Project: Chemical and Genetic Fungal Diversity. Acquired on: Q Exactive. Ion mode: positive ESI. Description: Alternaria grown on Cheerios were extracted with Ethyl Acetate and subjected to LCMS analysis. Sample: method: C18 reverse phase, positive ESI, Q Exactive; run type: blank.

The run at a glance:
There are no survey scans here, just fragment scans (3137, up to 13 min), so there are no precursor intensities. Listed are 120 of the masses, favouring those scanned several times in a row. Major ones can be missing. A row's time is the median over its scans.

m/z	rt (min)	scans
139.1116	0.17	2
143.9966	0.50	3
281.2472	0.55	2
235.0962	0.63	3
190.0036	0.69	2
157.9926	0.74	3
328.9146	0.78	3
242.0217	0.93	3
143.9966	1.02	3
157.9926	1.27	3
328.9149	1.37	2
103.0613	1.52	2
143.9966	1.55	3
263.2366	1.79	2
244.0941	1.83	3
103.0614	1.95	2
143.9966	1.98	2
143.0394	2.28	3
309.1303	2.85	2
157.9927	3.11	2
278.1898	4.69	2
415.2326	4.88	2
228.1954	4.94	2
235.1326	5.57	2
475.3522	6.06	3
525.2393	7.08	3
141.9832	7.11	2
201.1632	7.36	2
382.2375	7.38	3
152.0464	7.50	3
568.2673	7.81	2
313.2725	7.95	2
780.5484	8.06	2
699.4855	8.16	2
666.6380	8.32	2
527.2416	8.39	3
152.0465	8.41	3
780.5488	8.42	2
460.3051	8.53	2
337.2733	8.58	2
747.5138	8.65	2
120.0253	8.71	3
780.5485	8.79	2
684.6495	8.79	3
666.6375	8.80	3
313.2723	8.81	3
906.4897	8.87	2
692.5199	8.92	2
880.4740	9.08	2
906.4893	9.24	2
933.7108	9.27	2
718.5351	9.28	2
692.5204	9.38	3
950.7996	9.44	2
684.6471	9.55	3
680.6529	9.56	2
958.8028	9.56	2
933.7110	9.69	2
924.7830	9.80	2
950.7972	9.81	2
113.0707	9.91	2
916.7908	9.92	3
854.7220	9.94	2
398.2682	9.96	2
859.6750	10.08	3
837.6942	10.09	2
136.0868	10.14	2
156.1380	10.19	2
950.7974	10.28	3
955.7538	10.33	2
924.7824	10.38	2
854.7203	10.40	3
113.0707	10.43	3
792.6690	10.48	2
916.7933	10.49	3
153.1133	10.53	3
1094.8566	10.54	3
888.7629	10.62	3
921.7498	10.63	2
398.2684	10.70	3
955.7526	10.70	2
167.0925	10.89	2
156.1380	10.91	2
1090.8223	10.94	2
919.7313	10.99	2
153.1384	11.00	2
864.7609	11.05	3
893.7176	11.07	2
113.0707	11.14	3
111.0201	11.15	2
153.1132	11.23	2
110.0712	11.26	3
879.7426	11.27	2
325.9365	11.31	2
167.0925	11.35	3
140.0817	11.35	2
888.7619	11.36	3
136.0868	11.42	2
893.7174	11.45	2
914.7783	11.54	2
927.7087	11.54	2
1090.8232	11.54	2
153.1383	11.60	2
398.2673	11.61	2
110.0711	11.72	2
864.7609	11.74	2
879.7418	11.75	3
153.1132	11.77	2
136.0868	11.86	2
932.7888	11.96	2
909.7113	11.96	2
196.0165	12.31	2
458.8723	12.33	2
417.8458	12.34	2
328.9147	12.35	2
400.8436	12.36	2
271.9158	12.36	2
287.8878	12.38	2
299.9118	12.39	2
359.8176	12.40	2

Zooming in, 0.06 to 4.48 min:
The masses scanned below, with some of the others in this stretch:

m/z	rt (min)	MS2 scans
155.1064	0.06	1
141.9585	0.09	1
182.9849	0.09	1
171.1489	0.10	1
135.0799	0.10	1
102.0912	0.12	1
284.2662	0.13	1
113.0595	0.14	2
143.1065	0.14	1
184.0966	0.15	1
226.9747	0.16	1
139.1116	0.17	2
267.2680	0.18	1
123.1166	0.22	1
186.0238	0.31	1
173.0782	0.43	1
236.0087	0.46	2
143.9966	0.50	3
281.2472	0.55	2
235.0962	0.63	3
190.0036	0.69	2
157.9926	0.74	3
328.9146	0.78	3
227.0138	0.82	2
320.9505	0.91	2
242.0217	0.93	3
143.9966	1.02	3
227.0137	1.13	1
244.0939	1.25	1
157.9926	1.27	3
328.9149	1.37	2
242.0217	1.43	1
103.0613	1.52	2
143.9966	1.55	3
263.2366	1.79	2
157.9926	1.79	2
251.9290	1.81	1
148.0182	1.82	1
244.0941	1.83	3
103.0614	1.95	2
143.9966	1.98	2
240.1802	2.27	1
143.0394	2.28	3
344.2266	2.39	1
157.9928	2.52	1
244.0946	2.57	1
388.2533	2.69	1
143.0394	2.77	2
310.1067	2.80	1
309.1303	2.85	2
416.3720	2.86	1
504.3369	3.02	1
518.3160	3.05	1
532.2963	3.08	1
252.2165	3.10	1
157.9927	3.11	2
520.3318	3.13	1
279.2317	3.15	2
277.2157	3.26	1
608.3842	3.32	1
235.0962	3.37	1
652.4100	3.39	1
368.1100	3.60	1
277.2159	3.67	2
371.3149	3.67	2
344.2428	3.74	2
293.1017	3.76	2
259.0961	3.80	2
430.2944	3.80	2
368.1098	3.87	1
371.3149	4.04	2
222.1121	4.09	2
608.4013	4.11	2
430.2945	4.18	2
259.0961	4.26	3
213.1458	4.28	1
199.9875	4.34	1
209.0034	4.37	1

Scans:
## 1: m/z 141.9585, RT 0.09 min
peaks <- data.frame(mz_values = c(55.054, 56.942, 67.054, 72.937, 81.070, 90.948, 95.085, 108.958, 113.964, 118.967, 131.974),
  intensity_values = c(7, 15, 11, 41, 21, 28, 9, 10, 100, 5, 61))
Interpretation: Likely inorganic or metal-containing ion.

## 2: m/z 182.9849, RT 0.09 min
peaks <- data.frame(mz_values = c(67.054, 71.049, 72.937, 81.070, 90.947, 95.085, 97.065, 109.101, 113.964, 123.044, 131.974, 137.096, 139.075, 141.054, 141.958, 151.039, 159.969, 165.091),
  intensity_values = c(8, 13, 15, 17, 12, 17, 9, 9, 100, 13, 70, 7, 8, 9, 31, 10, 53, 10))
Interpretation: Probably not a sample metabolite as such: iron adduct ion, FeC5H7N2O2+. This scan alone may not settle the call.

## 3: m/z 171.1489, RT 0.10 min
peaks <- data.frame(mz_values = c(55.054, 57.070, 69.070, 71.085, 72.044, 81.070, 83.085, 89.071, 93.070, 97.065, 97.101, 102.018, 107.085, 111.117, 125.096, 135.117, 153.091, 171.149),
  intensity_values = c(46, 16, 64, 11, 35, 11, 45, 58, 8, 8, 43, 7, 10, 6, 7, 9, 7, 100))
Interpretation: Likely formula C9H18N2O ([M+H]+, ion C9H19N2O+). This scan alone may not settle the call.
Chance of each structure for C9H18N2O [M+H]+:
  0.36 3-Cyclohexyl-1,1-dimethylurea, CN(C)C(=O)NC1CCCCC1
  0.64 other

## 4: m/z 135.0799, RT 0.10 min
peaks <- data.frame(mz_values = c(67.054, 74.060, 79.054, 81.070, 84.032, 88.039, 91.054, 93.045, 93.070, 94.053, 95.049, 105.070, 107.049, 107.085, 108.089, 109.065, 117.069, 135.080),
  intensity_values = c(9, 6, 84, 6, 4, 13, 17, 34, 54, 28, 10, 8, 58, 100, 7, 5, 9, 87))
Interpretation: Neutral losses: CO to 107.085, C2H4 to 107.049, C2H2O to 93.070. Composition C9H11O+; not identified further. This scan alone may not settle the call.

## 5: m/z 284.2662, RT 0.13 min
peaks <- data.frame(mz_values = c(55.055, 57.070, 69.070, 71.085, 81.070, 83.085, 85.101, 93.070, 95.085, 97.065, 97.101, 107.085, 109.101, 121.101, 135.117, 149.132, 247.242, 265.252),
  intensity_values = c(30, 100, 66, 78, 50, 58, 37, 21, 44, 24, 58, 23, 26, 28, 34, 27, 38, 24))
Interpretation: Fragments with one fitting formula: 83.085 C6H11+, 81.070 C6H9+, 71.085 C5H11+, 69.070 C5H9+, 57.070 C4H9+.

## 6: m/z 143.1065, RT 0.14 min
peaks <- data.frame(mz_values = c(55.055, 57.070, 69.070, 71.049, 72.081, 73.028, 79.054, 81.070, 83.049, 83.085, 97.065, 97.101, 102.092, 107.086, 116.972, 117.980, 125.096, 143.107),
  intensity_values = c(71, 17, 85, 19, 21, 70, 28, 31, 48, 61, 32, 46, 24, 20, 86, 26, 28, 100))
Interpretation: Neutral losses: H2O to 125.096, CH2O2 to 97.101, C2H6O to 97.065, C2H4O2 to 83.085. Composition C8H15O2+; not identified further.

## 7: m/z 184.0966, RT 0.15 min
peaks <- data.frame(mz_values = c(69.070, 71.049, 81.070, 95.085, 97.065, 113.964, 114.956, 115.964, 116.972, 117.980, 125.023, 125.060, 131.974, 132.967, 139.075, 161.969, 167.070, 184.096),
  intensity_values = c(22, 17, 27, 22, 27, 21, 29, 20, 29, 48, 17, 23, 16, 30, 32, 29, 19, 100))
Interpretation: Neutral losses: NH3 to 167.070, CH3NO to 139.075, C3H9N to 125.023. Ion formula probably C9H14NO3+.

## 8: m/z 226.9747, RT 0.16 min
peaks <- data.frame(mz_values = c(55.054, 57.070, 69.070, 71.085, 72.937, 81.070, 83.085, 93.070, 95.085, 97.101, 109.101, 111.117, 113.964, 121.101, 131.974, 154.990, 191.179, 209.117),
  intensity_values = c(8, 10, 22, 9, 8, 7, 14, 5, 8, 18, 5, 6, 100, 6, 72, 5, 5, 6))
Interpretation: Probably not a sample metabolite as such: iron adduct ion, FeC6H7N2O4+.

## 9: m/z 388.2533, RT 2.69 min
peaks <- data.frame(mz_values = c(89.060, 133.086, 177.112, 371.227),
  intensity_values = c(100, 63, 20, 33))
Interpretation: Best structure, with high confidence: Octaethylene glycol, OCCOCCOCCOCCOCCOCCOCCOCCO (C16H34O9, [M+NH4]+). Class: Organooxygen compounds.
Chance of each structure for C16H34O9 [M+NH4]+:
  0.91 Octaethylene glycol, OCCOCCOCCOCCOCCOCCOCCOCCO
  0.09 other

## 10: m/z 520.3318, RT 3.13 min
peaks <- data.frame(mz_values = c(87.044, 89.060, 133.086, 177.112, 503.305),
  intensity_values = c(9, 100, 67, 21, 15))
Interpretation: Level 2: undecaethylene glycol | C22H46O12 | [M+NH4]+ | C(COCCOCCO)OCCOCCOCCOCCOCCOCCOCCOCCO. (Organic oxygen compounds / Organooxygen compounds)

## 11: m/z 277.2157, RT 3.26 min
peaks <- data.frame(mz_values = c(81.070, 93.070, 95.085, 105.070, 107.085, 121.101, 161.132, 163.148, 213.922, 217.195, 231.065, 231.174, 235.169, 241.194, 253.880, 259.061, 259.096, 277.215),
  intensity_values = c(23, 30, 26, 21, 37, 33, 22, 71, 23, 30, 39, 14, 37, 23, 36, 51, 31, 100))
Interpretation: Composition C18H29O2+; not identified further.

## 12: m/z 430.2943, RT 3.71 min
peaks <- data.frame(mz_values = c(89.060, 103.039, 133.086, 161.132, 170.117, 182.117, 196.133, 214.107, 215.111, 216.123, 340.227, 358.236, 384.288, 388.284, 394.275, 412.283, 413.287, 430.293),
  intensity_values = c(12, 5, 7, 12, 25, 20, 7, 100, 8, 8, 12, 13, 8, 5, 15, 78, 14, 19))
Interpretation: Level 3: C26H39NO4 | [M+H]+ | CCC(C)c1c(O)c(C(=O)C2C3C(C)CC(C)CC3C=CC2C2(C)OC2C)c(O)n1C or isomer

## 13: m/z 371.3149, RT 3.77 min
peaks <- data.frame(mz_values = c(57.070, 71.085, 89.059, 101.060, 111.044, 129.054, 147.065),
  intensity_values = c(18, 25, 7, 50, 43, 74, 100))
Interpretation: Putatively Di(2-ethylhexyl) adipate (C22H42O4, [M+H]+): CCCCC(CC)COC(=O)CCCCC(=O)OCC(CC)CCCC. Class: Lipids and lipid-like molecules / Fatty Acyls.

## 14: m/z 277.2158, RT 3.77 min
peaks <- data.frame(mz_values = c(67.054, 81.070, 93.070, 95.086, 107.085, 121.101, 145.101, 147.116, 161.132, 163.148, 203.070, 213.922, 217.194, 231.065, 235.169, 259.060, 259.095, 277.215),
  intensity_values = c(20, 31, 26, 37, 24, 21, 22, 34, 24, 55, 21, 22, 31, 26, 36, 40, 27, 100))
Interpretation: Composition C18H29O2+; not identified further.

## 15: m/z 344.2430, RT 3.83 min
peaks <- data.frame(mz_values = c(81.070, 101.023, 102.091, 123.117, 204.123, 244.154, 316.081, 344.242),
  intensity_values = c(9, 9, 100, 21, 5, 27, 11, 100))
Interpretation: Likely formula C18H33NO5 ([M+H]+, ion C18H34NO5+). Class: Fatty Acyls.
Chance of each structure for C18H33NO5 [M+H]+:
  0.07 CCCOC(=O)CCC(=O)OC1CC(C)(C)N(CCO)C(C)(C)C1 (in silico)
  0.04 CC(C)OC(=O)CCC(=O)OC1CC(C)(C)N(CCO)C(C)(C)C1 (in silico)
  0.89 other

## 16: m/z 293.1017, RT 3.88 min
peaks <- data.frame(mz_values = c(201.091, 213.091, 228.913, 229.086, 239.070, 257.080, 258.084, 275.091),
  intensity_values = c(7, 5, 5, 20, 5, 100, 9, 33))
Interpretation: Neutral formula C15H16O6 ([M+H]+); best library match Altenuene, SMILES COc1cc(O)c2c(c1)C1=CC(O)C(O)CC1(C)OC2=O. Compound class: Organoheterocyclic compounds / Benzopyrans.

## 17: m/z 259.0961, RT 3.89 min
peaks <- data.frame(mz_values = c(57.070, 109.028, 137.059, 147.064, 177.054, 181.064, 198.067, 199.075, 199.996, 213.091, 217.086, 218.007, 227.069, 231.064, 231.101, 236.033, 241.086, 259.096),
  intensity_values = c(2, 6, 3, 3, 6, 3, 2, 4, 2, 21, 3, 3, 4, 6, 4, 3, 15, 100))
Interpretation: Likely formula C15H14O4 ([M+H]+, ion C15H15O4+).

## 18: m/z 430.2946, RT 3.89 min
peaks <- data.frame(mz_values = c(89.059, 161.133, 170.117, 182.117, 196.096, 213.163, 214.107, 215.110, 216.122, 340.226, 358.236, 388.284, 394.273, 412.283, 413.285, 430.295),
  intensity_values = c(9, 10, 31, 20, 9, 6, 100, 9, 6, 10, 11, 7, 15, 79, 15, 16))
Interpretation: Level 2: C26H39NO4 | [M+H]+ | CCC(C)c1c(O)c(C(=O)C2C3C(C)CC(C)CC3C=CC2C2(C)OC2C)c(O)n1C

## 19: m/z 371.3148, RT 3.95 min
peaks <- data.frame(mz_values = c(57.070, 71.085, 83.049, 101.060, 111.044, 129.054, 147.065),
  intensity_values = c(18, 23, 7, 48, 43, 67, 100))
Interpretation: [M+H]+ of Di(2-ethylhexyl) adipate (C22H42O4); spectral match. CCCCC(CC)COC(=O)CCCCC(=O)OCC(CC)CCCC. Class: Lipids and lipid-like molecules > Fatty Acyls.

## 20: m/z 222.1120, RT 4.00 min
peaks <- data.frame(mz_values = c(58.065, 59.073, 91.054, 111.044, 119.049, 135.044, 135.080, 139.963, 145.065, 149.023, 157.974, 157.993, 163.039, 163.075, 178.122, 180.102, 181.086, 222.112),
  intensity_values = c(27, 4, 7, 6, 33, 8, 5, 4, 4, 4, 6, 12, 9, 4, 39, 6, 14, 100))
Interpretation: Composition C12H16NO3+; not identified further.
Chance of each structure for C12H16NO3 [M]+:
  0.08 C[N+](C)(C)C(C(=O)O)C(=O)c1ccccc1 (in silico)
  0.07 C[N+](C)(C)CC(=O)c1ccc(C(=O)O)cc1 (in silico)
  0.85 other

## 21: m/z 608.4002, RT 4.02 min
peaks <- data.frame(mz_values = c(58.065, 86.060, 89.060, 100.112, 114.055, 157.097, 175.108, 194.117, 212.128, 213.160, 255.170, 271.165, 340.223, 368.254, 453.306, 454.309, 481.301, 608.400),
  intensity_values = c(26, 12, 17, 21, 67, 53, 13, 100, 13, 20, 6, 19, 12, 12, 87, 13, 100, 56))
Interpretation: Likely formula C31H53N5O7 ([M+H]+, ion C31H54N5O7+). Class: Peptidomimetics.
Chance of each structure for C31H53N5O7 [M+H]+:
  0.07 CCC(C)C1NC(=O)C2CCCN2C(=O)C(C(C)CC)OC(=O)CCNC(=O)C(C)N(C)C(=O)C(C(C)CC)N(C)C1=O
  0.06 CCC(C)C1N=C(O)C2CCCN2C(=O)C(CC(C)C)OC(=O)CCN=C(O)C(C)N(C)C(=O)C(C(C)CC)N(C)C1=O
  0.87 other

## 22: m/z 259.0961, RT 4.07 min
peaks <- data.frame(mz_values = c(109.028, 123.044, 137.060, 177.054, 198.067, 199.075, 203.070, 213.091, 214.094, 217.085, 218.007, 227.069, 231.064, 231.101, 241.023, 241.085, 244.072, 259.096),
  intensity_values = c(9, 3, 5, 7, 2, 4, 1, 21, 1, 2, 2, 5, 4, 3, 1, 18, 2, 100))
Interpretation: Likely formula C15H14O4 ([M+H]+, ion C15H15O4+).

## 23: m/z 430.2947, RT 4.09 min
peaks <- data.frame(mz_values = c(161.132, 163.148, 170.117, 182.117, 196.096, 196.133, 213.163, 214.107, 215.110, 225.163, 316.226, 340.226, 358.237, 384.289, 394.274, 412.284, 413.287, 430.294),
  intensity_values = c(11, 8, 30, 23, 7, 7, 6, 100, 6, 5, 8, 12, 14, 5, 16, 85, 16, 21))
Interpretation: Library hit: CCC(C)c1c(O)c(C(=O)C2C3C(C)CC(C)CC3C=CC2C2(C)OC2C)c(O)n1C; C26H39NO4; [M+H]+.

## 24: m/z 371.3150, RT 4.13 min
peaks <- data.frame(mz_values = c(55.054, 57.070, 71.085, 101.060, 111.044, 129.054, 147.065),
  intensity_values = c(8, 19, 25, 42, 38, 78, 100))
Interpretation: Di(2-ethylhexyl) adipate, C22H42O4, [M+H]+, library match (level 2). SMILES CCCCC(CC)COC(=O)CCCCC(=O)OCC(CC)CCCC No standard was run, so an isomer is possible. (Fatty Acyls)

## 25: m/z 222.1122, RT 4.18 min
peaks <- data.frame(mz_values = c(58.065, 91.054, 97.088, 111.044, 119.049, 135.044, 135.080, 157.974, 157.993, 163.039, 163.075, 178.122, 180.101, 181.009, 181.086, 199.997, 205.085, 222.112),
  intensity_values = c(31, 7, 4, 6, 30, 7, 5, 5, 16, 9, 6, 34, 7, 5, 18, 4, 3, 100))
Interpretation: Composition C12H16NO3+; not identified further.
Chance of each structure for C12H16NO3 [M]+:
  0.08 C[N+](C)(C)C(C(=O)O)C(=O)c1ccccc1 (in silico)
  0.07 C[N+](C)(C)CC(=O)c1ccc(C(=O)O)cc1 (in silico)
  0.85 other

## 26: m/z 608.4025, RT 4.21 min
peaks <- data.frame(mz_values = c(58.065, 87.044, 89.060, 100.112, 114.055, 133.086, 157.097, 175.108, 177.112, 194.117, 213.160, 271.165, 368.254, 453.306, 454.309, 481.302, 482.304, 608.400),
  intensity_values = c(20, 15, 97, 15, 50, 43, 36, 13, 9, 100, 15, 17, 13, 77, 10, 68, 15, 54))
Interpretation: Likely formula C31H53N5O7 ([M+H]+, ion C31H54N5O7+). Class: Peptidomimetics.
Chance of each structure for C31H53N5O7 [M+H]+:
  0.07 CCC(C)C1NC(=O)C2CCCN2C(=O)C(C(C)CC)OC(=O)CCNC(=O)C(C)N(C)C(=O)C(C(C)CC)N(C)C1=O
  0.06 CCC(C)C1N=C(O)C2CCCN2C(=O)C(CC(C)C)OC(=O)CCN=C(O)C(C)N(C)C(=O)C(C(C)CC)N(C)C1=O
  0.87 other

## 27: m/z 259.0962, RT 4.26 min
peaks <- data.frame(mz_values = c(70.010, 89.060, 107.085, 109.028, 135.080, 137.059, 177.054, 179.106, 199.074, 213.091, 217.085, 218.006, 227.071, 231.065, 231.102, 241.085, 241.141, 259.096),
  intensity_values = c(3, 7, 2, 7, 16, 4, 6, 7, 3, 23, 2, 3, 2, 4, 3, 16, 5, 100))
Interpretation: Composition C15H15O4+; not identified further.

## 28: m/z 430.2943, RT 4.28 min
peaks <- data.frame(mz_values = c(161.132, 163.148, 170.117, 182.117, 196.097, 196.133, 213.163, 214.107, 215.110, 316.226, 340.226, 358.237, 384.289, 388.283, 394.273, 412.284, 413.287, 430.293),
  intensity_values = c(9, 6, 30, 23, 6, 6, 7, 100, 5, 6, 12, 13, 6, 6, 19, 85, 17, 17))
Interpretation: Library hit: CCC(C)c1c(O)c(C(=O)C2C3C(C)CC(C)CC3C=CC2C2(C)OC2C)c(O)n1C; C26H39NO4; [M+H]+.

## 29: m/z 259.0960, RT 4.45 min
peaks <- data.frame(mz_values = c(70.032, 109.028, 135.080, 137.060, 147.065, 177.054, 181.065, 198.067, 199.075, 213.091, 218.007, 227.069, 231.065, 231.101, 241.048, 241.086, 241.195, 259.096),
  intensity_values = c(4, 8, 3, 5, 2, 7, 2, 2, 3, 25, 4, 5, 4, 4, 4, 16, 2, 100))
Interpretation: Likely formula C15H14O4 ([M+H]+, ion C15H15O4+).

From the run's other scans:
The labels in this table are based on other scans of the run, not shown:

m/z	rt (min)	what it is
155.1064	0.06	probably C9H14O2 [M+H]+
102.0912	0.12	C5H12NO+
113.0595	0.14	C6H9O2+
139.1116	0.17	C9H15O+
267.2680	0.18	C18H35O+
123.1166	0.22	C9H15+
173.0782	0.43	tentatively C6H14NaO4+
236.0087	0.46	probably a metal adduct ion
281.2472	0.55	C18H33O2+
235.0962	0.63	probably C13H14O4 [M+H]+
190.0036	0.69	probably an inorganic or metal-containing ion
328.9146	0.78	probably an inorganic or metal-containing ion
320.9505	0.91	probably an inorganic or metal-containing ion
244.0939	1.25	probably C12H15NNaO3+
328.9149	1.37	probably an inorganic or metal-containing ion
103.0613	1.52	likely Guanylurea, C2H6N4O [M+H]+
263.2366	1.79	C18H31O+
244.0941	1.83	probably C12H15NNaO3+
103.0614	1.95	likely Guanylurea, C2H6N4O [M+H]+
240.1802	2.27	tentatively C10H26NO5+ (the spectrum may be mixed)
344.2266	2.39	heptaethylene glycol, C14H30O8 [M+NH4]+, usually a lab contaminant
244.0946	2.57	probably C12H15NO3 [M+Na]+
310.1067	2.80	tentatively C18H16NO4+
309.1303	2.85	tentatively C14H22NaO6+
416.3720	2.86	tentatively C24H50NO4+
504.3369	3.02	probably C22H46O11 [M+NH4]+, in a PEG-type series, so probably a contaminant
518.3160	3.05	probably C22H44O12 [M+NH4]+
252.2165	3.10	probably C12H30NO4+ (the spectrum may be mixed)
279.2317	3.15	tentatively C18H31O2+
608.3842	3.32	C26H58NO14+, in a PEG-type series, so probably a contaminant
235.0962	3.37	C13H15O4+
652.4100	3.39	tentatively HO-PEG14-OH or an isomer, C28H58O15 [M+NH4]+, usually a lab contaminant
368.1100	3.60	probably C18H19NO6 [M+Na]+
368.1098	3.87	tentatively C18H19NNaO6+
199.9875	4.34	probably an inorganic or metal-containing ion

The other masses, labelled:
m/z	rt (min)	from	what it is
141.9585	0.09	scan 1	probably an inorganic or metal-containing ion
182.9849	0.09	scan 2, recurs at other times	probably an iron adduct ion (perhaps background, or a peak's tail)
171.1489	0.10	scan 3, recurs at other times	probably C9H18N2O [M+H]+ (perhaps background, or a peak's tail)
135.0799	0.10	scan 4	probably C9H11O+
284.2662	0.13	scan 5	unknown
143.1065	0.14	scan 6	C8H15O2+
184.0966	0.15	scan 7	tentatively C9H14NO3+
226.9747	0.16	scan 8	probably an iron adduct ion
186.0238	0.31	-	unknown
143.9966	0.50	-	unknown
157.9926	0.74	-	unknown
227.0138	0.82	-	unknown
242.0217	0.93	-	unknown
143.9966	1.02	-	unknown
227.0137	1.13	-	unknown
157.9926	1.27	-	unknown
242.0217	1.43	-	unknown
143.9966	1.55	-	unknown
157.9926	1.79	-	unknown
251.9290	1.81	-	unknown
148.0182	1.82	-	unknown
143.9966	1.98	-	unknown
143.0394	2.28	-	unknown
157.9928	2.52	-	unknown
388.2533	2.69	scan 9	Octaethylene glycol, C16H34O9 [M+NH4]+, usually a lab contaminant
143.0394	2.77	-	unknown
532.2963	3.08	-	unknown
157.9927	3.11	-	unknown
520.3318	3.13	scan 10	putatively undecaethylene glycol, C22H46O12 [M+NH4]+, usually a lab contaminant
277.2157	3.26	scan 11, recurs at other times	C18H29O2+ (perhaps background, or a peak's tail)
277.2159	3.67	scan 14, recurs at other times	C18H29O2+ (perhaps background, or a peak's tail)
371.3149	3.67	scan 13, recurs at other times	putatively Di(2-ethylhexyl) adipate, C22H42O4 [M+H]+, usually a lab contaminant (perhaps background, or a peak's tail)
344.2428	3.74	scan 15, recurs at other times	probably C18H33NO5 [M+H]+ (perhaps background, or a peak's tail)
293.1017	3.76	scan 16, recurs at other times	putatively Altenuene, C15H16O6 [M+H]+ (perhaps background, or a peak's tail)
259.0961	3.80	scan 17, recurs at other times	probably C15H14O4 [M+H]+ (perhaps background, or a peak's tail)
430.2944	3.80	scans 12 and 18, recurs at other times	putatively CCC(C)c1c(O)c(C(=O)C2C3C(C)CC(C)CC3C=CC2C2(C)OC2C)c(O)n1C, C26H39NO4 [M+H]+ (perhaps background, or a peak's tail)
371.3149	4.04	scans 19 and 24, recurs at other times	putatively Di(2-ethylhexyl) adipate, C22H42O4 [M+H]+, usually a lab contaminant (perhaps background, or a peak's tail)
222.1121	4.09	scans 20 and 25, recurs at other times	C12H16NO3+ (perhaps background, or a peak's tail)
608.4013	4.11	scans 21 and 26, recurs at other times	probably C31H53N5O7 [M+H]+ (perhaps background, or a peak's tail)
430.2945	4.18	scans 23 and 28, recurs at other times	putatively CCC(C)c1c(O)c(C(=O)C2C3C(C)CC(C)CC3C=CC2C2(C)OC2C)c(O)n1C, C26H39NO4 [M+H]+ (perhaps background, or a peak's tail)
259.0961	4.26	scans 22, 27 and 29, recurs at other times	probably C15H14O4 [M+H]+ (perhaps background, or a peak's tail)
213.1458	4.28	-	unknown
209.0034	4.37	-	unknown